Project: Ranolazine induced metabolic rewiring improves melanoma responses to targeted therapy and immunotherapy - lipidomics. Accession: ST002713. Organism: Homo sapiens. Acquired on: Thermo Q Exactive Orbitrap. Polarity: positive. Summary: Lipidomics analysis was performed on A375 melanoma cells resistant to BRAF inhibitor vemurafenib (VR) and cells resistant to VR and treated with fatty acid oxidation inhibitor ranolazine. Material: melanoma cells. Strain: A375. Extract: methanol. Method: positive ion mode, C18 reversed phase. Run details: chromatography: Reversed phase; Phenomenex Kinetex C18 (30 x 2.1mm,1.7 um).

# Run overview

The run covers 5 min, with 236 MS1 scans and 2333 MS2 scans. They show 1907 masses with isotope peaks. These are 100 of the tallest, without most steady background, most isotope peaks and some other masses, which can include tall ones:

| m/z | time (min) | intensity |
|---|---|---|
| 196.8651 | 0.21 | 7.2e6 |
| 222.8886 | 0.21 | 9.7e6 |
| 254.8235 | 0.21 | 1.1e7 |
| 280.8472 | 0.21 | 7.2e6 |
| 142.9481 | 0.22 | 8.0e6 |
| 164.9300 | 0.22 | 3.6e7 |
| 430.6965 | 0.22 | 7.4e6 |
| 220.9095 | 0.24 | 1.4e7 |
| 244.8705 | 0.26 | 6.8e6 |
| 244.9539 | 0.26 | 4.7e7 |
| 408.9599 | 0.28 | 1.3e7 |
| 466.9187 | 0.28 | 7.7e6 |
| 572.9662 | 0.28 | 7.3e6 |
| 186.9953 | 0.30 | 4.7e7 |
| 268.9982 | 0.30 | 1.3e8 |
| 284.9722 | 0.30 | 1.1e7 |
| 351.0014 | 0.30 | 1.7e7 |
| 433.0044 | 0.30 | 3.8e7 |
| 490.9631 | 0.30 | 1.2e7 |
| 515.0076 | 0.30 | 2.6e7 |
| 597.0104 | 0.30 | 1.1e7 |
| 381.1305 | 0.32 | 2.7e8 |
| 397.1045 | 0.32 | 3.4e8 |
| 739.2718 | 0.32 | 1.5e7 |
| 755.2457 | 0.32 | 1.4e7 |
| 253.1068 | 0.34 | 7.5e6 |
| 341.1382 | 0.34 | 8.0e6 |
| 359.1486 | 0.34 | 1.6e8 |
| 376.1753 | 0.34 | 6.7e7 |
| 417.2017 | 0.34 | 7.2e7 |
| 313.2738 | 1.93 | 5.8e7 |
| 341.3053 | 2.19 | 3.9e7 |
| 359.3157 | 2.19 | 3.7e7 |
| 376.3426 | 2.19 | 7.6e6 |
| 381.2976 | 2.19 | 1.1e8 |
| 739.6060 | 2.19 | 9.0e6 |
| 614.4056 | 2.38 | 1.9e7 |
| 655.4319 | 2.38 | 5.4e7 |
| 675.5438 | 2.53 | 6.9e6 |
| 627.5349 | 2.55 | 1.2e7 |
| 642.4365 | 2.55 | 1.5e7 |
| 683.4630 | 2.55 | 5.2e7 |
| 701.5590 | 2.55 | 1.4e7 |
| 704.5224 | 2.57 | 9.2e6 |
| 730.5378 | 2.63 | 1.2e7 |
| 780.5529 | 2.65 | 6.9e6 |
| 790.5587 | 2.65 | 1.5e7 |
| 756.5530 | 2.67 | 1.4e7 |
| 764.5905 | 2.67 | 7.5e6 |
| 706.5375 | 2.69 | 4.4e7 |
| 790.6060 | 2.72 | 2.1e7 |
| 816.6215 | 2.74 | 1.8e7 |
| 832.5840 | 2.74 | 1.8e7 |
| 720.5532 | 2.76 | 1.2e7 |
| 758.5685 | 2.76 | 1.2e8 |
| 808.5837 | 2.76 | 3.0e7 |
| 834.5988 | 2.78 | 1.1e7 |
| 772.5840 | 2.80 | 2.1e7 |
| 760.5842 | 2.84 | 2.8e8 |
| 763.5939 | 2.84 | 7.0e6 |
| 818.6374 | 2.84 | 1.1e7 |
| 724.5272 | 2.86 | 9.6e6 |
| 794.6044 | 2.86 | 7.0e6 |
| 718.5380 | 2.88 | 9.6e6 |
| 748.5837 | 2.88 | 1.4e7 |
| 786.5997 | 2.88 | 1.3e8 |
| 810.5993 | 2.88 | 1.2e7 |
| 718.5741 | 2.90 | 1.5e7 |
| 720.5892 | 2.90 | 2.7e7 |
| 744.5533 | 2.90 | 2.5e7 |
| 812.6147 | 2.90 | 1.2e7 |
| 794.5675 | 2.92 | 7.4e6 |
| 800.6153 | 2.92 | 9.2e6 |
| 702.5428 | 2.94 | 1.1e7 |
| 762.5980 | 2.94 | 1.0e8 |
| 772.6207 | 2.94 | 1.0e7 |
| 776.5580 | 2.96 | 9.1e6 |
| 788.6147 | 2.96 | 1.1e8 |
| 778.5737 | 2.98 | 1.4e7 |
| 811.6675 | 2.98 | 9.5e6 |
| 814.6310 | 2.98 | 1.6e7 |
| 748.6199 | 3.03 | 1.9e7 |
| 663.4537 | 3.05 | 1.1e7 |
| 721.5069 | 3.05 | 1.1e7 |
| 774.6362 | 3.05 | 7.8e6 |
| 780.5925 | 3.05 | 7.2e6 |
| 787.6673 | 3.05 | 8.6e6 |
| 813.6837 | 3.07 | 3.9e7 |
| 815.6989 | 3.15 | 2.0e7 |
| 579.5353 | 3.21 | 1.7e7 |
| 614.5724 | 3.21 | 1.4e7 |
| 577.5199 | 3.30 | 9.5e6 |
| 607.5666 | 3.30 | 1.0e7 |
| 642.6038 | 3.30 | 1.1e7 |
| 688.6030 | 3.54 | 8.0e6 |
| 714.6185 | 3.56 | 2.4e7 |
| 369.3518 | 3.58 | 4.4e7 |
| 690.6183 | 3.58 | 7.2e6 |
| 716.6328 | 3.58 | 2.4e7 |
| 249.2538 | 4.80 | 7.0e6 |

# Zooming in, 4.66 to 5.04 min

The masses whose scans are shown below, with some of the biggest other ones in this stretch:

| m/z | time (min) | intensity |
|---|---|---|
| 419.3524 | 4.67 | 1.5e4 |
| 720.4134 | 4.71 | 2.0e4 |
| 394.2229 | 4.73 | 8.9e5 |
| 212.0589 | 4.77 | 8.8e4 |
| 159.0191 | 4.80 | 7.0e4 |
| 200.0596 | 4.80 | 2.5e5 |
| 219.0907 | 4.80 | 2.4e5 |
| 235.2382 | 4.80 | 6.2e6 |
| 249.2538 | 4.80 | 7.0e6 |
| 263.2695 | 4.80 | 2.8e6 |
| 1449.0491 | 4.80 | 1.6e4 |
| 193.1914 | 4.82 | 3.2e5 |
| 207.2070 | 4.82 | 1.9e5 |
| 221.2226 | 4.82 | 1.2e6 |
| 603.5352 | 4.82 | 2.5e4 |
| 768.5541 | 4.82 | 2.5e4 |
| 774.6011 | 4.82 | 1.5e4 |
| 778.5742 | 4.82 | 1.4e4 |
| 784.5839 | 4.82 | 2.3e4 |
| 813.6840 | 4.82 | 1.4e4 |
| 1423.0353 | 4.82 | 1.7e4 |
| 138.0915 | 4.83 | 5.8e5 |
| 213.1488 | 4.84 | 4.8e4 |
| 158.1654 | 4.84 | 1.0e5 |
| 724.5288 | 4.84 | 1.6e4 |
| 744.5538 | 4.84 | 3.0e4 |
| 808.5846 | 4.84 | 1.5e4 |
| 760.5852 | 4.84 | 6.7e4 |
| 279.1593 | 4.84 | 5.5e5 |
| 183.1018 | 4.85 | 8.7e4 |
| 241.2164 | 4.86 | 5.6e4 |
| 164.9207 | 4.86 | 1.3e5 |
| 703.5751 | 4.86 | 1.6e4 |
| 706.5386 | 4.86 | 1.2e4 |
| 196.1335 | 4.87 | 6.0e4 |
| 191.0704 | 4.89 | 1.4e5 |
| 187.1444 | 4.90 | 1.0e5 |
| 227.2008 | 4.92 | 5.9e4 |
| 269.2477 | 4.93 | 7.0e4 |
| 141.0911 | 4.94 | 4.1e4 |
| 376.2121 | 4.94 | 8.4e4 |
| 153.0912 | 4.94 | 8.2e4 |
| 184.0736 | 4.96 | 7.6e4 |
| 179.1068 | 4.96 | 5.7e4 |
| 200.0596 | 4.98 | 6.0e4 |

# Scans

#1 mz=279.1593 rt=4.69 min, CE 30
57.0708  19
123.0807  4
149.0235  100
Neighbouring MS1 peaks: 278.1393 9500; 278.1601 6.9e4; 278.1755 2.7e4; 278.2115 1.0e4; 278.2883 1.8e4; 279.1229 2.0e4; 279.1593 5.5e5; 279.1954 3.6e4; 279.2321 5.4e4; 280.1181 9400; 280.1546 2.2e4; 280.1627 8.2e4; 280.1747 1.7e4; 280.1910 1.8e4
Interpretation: [M+H]+ of C16H22O4; a weak lead is Dibutyl phthalate, CCCCOC(=O)c1ccccc1C(=O)OCCCC or something close to it.
Possible structures for C16H22O4 [M+H]+ (probability): 48% Dibutyl phthalate, CCCCOC(=O)c1ccccc1C(=O)OCCCC | 8% Diisobutyl phthalate, CC(C)COC(=O)c1ccccc1C(=O)OCC(C)C | 4% MEHP, CCCCC(CC)COC(=O)c1ccccc1C(=O)O | 3% Octyl hydrogen phthalate, CCCCCCCCOC(=O)c1ccccc1C(=O)O | 37% other
Fragment ions: 57.0708 C4H9+ | 123.0807 C8H11O+ | 149.0235 C8H5O3+

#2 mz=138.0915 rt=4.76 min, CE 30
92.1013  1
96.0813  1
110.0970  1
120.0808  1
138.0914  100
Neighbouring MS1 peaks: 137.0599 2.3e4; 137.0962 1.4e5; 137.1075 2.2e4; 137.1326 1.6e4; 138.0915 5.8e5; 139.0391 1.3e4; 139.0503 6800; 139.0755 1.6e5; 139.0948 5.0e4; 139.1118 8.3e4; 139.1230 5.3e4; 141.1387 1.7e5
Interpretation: Ion formula C8H12NO+; adduct and structure open.
Fragment ions: 96.0813 C6H10N+ (C2H2O lost) | 110.0970 C7H12N+ (CO lost) | 120.0808 C8H10N+ (H2O lost) | 138.0914 precursor

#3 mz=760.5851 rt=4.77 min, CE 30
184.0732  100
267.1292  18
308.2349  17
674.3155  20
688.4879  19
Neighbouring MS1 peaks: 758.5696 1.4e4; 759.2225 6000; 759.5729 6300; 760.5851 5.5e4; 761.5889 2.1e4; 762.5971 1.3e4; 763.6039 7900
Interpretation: Fragments are those of a phosphatidylcholine. Mass fits PC 34:1, C42H82NO8P, as [M+H]+. Sum composition; the individual chains are not resolved.

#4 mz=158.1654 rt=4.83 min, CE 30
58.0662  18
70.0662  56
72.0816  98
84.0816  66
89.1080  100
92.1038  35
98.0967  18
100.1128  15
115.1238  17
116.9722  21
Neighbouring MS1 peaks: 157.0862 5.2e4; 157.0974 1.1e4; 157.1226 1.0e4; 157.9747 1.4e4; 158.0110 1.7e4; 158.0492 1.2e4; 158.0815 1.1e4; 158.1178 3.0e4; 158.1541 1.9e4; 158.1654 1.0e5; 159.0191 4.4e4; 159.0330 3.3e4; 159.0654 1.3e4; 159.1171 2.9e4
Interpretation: C8H20N3+; most likely C8H19N3 as [M+H]+. No structure assigned.
Possible structures for C8H19N3 [M+H]+ (probability): 20% N'-[3-(aziridin-1-yl)propyl]propane-1,3-diamine, NCCCNCCCN1CC1 | 12% NCC=CCNCCCCN (in silico) | 68% other
Fragment ions: 58.0662 C3H8N+ | 70.0662 C4H8N+ (C4H12N2 lost) | 72.0816 C4H10N+ (C4H10N2 lost) | 84.0816 C5H10N+ (C3H10N2 lost) | 89.1080 C4H13N2+ (C4H7N lost) | 98.0967 C6H12N+ (C2H8N2 lost) | 100.1128 C6H14N+ (C2H6N2 lost) | 115.1238 C6H15N2+ (C2H5N lost)

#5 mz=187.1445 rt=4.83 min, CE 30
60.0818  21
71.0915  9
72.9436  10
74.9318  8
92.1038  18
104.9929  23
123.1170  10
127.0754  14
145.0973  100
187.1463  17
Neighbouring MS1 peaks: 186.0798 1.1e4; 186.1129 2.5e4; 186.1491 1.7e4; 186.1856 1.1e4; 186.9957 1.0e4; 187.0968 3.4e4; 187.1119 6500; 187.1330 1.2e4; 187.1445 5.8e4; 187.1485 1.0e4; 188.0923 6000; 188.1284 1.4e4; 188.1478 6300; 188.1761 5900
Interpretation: Ion formula C9H19N2O2+; adduct and structure open. This ion alone may not settle the call.
Fragment ions: 60.0818 C3H10N+ | 127.0754 C7H11O2+ (C2H8N2 lost) | 145.0973 C6H13N2O2+ (C3H6 lost) | 187.1463 precursor

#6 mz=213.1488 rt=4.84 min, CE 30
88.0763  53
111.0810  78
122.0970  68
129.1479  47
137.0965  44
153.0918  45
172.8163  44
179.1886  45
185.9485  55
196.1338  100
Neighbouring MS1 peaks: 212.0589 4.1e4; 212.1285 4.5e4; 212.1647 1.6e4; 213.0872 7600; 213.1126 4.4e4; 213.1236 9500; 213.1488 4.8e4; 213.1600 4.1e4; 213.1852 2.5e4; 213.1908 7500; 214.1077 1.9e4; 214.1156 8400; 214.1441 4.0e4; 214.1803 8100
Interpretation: Best ion formula, uncertain: C12H21O3+. This scan alone may not settle the call. Some main peaks are unassigned, so the spectrum may be mixed. The spectrum may be mixed.

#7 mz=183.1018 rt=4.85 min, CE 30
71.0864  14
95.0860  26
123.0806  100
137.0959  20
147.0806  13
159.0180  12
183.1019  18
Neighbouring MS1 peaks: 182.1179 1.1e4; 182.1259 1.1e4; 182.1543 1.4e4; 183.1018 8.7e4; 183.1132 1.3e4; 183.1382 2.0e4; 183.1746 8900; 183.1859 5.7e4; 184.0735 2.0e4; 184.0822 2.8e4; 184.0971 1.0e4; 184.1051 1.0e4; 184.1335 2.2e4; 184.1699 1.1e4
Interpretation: Ion formula C10H15O3+; adduct and structure open.
Possible structures for C10H14O3 [M+H]+ (probability): 17% methyl 2,6-dimethyl-4-oxocyclohex-2-ene-1-carboxylate, COC(=O)C1C(C)=CC(=O)CC1C | 9% methyl 2-(3,4-dimethyl-2-oxocyclopent-3-en-1-yl)acetate, COC(=O)CC1CC(C)=C(C)C1=O | 5% (1,4-dimethyl-2-oxocyclohex-3-en-1-yl) acetate, CC(=O)OC1(C)CCC(C)=CC1=O | 69% other
Fragment ions: 71.0864 C5H11+ | 95.0860 C7H11+ (C3H4O3 lost) | 123.0806 C8H11O+ (C2H4O2 lost) | 137.0959 C9H13O+ (CH2O2 lost) | 147.0806 C10H11O+ (2 H2O lost) | 183.1019 precursor

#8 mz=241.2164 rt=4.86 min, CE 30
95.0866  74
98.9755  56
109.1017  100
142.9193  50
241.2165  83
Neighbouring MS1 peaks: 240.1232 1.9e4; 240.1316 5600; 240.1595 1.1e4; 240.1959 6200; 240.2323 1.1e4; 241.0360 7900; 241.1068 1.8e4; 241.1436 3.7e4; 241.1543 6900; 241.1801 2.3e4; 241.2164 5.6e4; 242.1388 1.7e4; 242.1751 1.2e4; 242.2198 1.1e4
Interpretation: Ion formula C15H29O2+; adduct and structure open.
Possible structures for C15H28O2 [M+H]+ (probability): 7% Cyclonerodiol, CC(C)=CCCC(C)(O)C1CCC(C)(O)C1C | 5% CCC1OC2C(C)OC1(CC(C)C)C2C(C)C | 88% other
Fragment ions: 95.0866 C7H11+ | 109.1017 C8H13+ | 241.2165 precursor

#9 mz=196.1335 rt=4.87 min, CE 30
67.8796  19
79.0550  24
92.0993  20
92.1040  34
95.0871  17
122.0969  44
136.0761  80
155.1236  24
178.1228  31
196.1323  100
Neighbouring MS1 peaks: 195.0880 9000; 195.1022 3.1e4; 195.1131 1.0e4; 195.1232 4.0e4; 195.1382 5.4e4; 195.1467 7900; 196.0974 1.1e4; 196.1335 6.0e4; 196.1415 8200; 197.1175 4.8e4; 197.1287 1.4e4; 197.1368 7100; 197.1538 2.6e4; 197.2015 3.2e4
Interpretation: Mass differences fit H2O to 178.1228. Small ions: 136.0761 C8H10NO+, 122.0969 C8H12N+, 79.0550 C6H7+. Possible markers: 136.0761 (tyrosine immonium). No formula scored well. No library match.

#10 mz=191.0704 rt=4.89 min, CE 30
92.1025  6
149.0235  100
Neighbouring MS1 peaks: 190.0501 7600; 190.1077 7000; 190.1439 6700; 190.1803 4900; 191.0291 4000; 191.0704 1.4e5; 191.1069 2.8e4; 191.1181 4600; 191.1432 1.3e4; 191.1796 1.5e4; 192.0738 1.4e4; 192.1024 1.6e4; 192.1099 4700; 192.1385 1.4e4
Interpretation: Ion formula C11H11O3+; adduct and structure open.
Possible structures for C11H12O4 [M+H-H2O]+ (probability): 12% 2-propoxycarbonylbenzoic acid, CCCOC(=O)c1ccccc1C(=O)O | 88% other
Fragment ions: 149.0235 C8H5O3+ (C3H6 lost)

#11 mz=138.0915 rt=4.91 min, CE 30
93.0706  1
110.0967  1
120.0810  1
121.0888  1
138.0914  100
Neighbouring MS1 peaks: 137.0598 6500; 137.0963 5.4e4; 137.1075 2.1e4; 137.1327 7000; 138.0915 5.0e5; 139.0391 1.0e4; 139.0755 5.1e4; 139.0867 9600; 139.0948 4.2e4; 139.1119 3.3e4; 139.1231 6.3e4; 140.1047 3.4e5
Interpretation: Ion formula C8H12NO+; adduct and structure open.
Possible structures for C8H11NO [M+H]+ (probability): 3% 1,2,3,4,5,6-hexahydroindol-7-one, O=C1CCCC2=C1NCC2 | 3% N-(2-ethenylcyclohex-2-en-1-ylidene)hydroxylamine, C=CC1=CCCCC1=NO | 3% 1,2,3,4,5,6-hexahydro-7H-cyclopenta[b]pyridin-7-one, O=C1CCC2=C1NCCC2 | 3% Phenylethanolamine, NCC(O)c1ccccc1 | 88% other
Fragment ions: 93.0706 C7H9+ (CH3NO lost) | 110.0967 C7H12N+ (CO lost) | 120.0810 C8H10N+ (H2O lost) | 121.0888 C8H11N+• | 138.0914 precursor

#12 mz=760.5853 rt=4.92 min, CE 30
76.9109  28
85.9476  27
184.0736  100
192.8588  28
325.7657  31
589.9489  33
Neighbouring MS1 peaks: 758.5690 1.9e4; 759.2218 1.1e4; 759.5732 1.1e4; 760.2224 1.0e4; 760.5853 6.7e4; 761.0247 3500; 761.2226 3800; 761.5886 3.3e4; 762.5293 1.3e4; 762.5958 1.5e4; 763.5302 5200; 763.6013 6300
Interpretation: phosphatidylcholine; PC 34:1; C42H82NO8P; [M+H]+.
Fragment ions: 184.0736 C5H15NO4P+

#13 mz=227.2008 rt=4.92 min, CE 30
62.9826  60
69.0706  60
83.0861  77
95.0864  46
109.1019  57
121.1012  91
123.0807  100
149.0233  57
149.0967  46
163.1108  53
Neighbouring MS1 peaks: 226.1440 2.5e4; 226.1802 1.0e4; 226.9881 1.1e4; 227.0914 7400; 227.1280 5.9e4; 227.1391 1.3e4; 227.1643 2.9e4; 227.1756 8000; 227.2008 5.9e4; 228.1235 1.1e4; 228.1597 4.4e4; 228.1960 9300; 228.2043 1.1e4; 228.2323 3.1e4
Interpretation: Ion formula C14H27O2+; adduct and structure open.
Possible structures for C14H26O2 [M+H]+ (probability): 17% Citronellyl isobutyrate, CC(C)=CCCC(C)CCOC(=O)C(C)C | 9% 8E-Dodecenyl acetate, CCCC=CCCCCCCCOC(C)=O | 6% 11-Dodecenyl acetate, C=CCCCCCCCCCCOC(C)=O | 6% 7E-Dodecenyl acetate, CCCCC=CCCCCCCOC(C)=O | 62% other
Fragment ions: 69.0706 C5H9+ | 83.0861 C6H11+ | 95.0864 C7H11+ | 109.1019 C8H13+ | 121.1012 C9H13+ | 123.0807 C8H11O+

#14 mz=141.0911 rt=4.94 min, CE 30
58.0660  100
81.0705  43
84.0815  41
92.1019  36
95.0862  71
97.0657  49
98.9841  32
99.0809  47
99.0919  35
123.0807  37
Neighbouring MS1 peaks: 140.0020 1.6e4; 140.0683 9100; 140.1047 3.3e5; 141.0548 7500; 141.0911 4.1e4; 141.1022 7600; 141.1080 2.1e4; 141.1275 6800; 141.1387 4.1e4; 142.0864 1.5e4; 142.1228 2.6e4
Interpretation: Mass differences fit H2O to 123.0807, C2H2O to 99.0809, CH2O2 to 95.0862, C2H4O2 to 81.0705. Small ions: 99.0919 C5H11N2+, 99.0809 C6H11O+, 97.0657 C6H9O+, 95.0862 C7H11+, 84.0815 C5H10N+, 81.0705 C6H9+. Possible markers: 84.0815 (lysine or pipecolate immonium). No formula scored well. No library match. The spectrum may be mixed.

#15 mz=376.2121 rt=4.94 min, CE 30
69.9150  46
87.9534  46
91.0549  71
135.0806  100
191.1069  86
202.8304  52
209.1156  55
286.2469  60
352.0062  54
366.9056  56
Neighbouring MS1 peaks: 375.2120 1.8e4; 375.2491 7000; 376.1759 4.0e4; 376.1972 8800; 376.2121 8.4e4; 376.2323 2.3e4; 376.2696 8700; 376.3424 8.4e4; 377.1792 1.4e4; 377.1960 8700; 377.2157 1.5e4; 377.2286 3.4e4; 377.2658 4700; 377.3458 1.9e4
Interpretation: Likely Bisphenol A (2,3-dihydroxypropyl) glycidyl ether, CC(C)(c1ccc(OCC(O)CO)cc1)c1ccc(OCC2CO2)cc1 (C21H26O5, [M+NH4]+). Some main peaks are unassigned, so the spectrum may be mixed. The spectrum may be mixed.

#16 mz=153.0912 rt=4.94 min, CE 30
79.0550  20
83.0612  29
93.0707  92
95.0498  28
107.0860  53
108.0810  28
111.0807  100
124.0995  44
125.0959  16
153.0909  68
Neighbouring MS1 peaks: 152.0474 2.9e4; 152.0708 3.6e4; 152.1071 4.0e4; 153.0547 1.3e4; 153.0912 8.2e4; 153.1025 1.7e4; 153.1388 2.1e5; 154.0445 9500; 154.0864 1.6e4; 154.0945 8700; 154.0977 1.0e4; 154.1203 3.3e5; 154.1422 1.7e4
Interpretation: Ion formula C9H13O2+; adduct and structure open. This scan alone may not settle the call. The spectrum may be mixed.
Fragment ions: 79.0550 C6H7+ (C3H6O2 lost) | 93.0707 C7H9+ (C2H4O2 lost) | 95.0498 C6H7O+ (C3H6O lost) | 107.0860 C8H11+ (CH2O2 lost) | 111.0807 C7H11O+ (C2H2O lost) | 125.0959 C8H13O+ (CO lost) | 153.0909 precursor

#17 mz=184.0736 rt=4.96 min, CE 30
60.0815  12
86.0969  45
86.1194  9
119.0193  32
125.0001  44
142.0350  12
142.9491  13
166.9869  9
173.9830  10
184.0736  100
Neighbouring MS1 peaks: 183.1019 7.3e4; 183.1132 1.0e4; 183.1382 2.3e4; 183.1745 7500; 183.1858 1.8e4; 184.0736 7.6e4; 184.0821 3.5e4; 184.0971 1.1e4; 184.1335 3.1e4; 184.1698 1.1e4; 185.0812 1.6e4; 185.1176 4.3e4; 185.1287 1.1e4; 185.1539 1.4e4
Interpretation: Ion formula C5H15NO4P+; adduct and structure open. May be an in-source fragment.
Fragment ions: 60.0815 C3H10N+ | 86.0969 C5H12N+ (H3PO4 lost) | 125.0001 C2H6O4P+ (C3H9N lost) | 184.0736 precursor

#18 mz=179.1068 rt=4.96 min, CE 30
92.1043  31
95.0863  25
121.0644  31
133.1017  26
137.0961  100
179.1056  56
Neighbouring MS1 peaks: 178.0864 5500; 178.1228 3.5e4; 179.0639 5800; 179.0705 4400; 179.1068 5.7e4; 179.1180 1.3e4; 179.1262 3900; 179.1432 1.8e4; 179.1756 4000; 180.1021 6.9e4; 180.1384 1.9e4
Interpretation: Mass differences fit C2H2O to 137.0961. Small ions: 133.1017 C10H13+, 95.0863 C7H11+. No formula scored well. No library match. The spectrum may be mixed.

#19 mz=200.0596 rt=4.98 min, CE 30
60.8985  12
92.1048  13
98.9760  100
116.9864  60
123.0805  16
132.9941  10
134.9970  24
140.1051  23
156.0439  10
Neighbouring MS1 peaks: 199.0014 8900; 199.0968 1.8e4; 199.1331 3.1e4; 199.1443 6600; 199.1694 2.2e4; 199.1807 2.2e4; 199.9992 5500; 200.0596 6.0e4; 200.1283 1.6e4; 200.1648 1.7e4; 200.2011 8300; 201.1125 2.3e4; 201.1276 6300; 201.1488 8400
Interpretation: Reads as calcium adduct ion (CaC7H14NO3+). The spectrum may be mixed.

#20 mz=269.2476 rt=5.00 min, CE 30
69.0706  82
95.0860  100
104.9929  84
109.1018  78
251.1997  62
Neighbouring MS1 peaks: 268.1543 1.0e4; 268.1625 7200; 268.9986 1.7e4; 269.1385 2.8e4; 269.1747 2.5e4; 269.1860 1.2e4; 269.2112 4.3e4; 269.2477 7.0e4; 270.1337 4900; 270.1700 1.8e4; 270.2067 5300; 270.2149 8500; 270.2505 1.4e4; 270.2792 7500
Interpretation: A weak lead: FA 17:1, C17H32O2, [M+H]+. The spectrum may be mixed.
Fragment ions: 69.0706 C5H9+ | 95.0860 C7H11+ | 109.1018 C8H13+

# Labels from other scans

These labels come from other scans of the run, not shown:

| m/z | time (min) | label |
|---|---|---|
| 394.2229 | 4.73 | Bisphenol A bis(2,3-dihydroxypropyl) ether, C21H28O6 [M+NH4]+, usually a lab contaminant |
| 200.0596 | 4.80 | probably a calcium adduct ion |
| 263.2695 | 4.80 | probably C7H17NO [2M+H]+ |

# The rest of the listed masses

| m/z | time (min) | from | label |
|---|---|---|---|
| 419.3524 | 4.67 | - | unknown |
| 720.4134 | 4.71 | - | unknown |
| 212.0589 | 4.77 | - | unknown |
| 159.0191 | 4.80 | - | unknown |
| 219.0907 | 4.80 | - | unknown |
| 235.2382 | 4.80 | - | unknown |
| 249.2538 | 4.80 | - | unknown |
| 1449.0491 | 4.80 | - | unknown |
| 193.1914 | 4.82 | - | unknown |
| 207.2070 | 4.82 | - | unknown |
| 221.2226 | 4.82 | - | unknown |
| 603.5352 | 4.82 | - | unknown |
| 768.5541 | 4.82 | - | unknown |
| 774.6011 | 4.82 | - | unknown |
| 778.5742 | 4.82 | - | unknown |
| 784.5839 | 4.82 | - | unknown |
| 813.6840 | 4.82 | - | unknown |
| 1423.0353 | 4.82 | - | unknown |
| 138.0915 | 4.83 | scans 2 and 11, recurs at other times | C8H12NO+ (perhaps background, or a peak's tail) |
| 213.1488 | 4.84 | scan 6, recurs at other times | tentatively C12H21O3+ (the spectrum may be mixed) (perhaps background, or a peak's tail) |
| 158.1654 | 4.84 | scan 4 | probably C8H19N3 [M+H]+ |
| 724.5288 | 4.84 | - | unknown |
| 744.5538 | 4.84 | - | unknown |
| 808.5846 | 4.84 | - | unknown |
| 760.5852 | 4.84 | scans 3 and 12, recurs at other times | PC 34:1, C42H82NO8P [M+H]+ (perhaps background, or a peak's tail) |
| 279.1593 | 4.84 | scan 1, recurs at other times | tentatively Dibutyl phthalate or an isomer, C16H22O4 [M+H]+, usually a lab contaminant (perhaps background, or a peak's tail) |
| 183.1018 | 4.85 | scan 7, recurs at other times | C10H15O3+ (perhaps background, or a peak's tail) |
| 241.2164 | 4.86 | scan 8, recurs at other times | C15H29O2+ (perhaps background, or a peak's tail) |
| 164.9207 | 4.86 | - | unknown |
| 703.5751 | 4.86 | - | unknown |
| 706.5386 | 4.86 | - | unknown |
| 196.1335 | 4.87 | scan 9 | unknown |
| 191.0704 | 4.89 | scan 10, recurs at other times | C11H11O3+ (perhaps background, or a peak's tail) |
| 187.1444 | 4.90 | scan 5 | probably C9H19N2O2+ |
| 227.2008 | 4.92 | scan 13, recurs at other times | C14H27O2+ (perhaps background, or a peak's tail) |
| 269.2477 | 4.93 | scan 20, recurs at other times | tentatively FA 17:1, C17H32O2 [M+H]+ (the spectrum may be mixed) (perhaps background, or a peak's tail) |
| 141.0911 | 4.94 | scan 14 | unknown |
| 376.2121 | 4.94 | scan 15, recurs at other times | likely Bisphenol A (2,3-dihydroxypropyl) glycidyl ether, C21H26O5 [M+NH4]+ (the spectrum may be mixed), usually a lab contaminant (perhaps background, or a peak's tail) |
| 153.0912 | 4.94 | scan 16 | probably C9H13O2+ (the spectrum may be mixed) |
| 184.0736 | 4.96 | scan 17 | C5H15NO4P+ |
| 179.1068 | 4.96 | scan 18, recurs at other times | unknown (perhaps background, or a peak's tail) |
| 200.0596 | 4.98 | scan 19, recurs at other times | probably a calcium adduct ion (perhaps background, or a peak's tail) |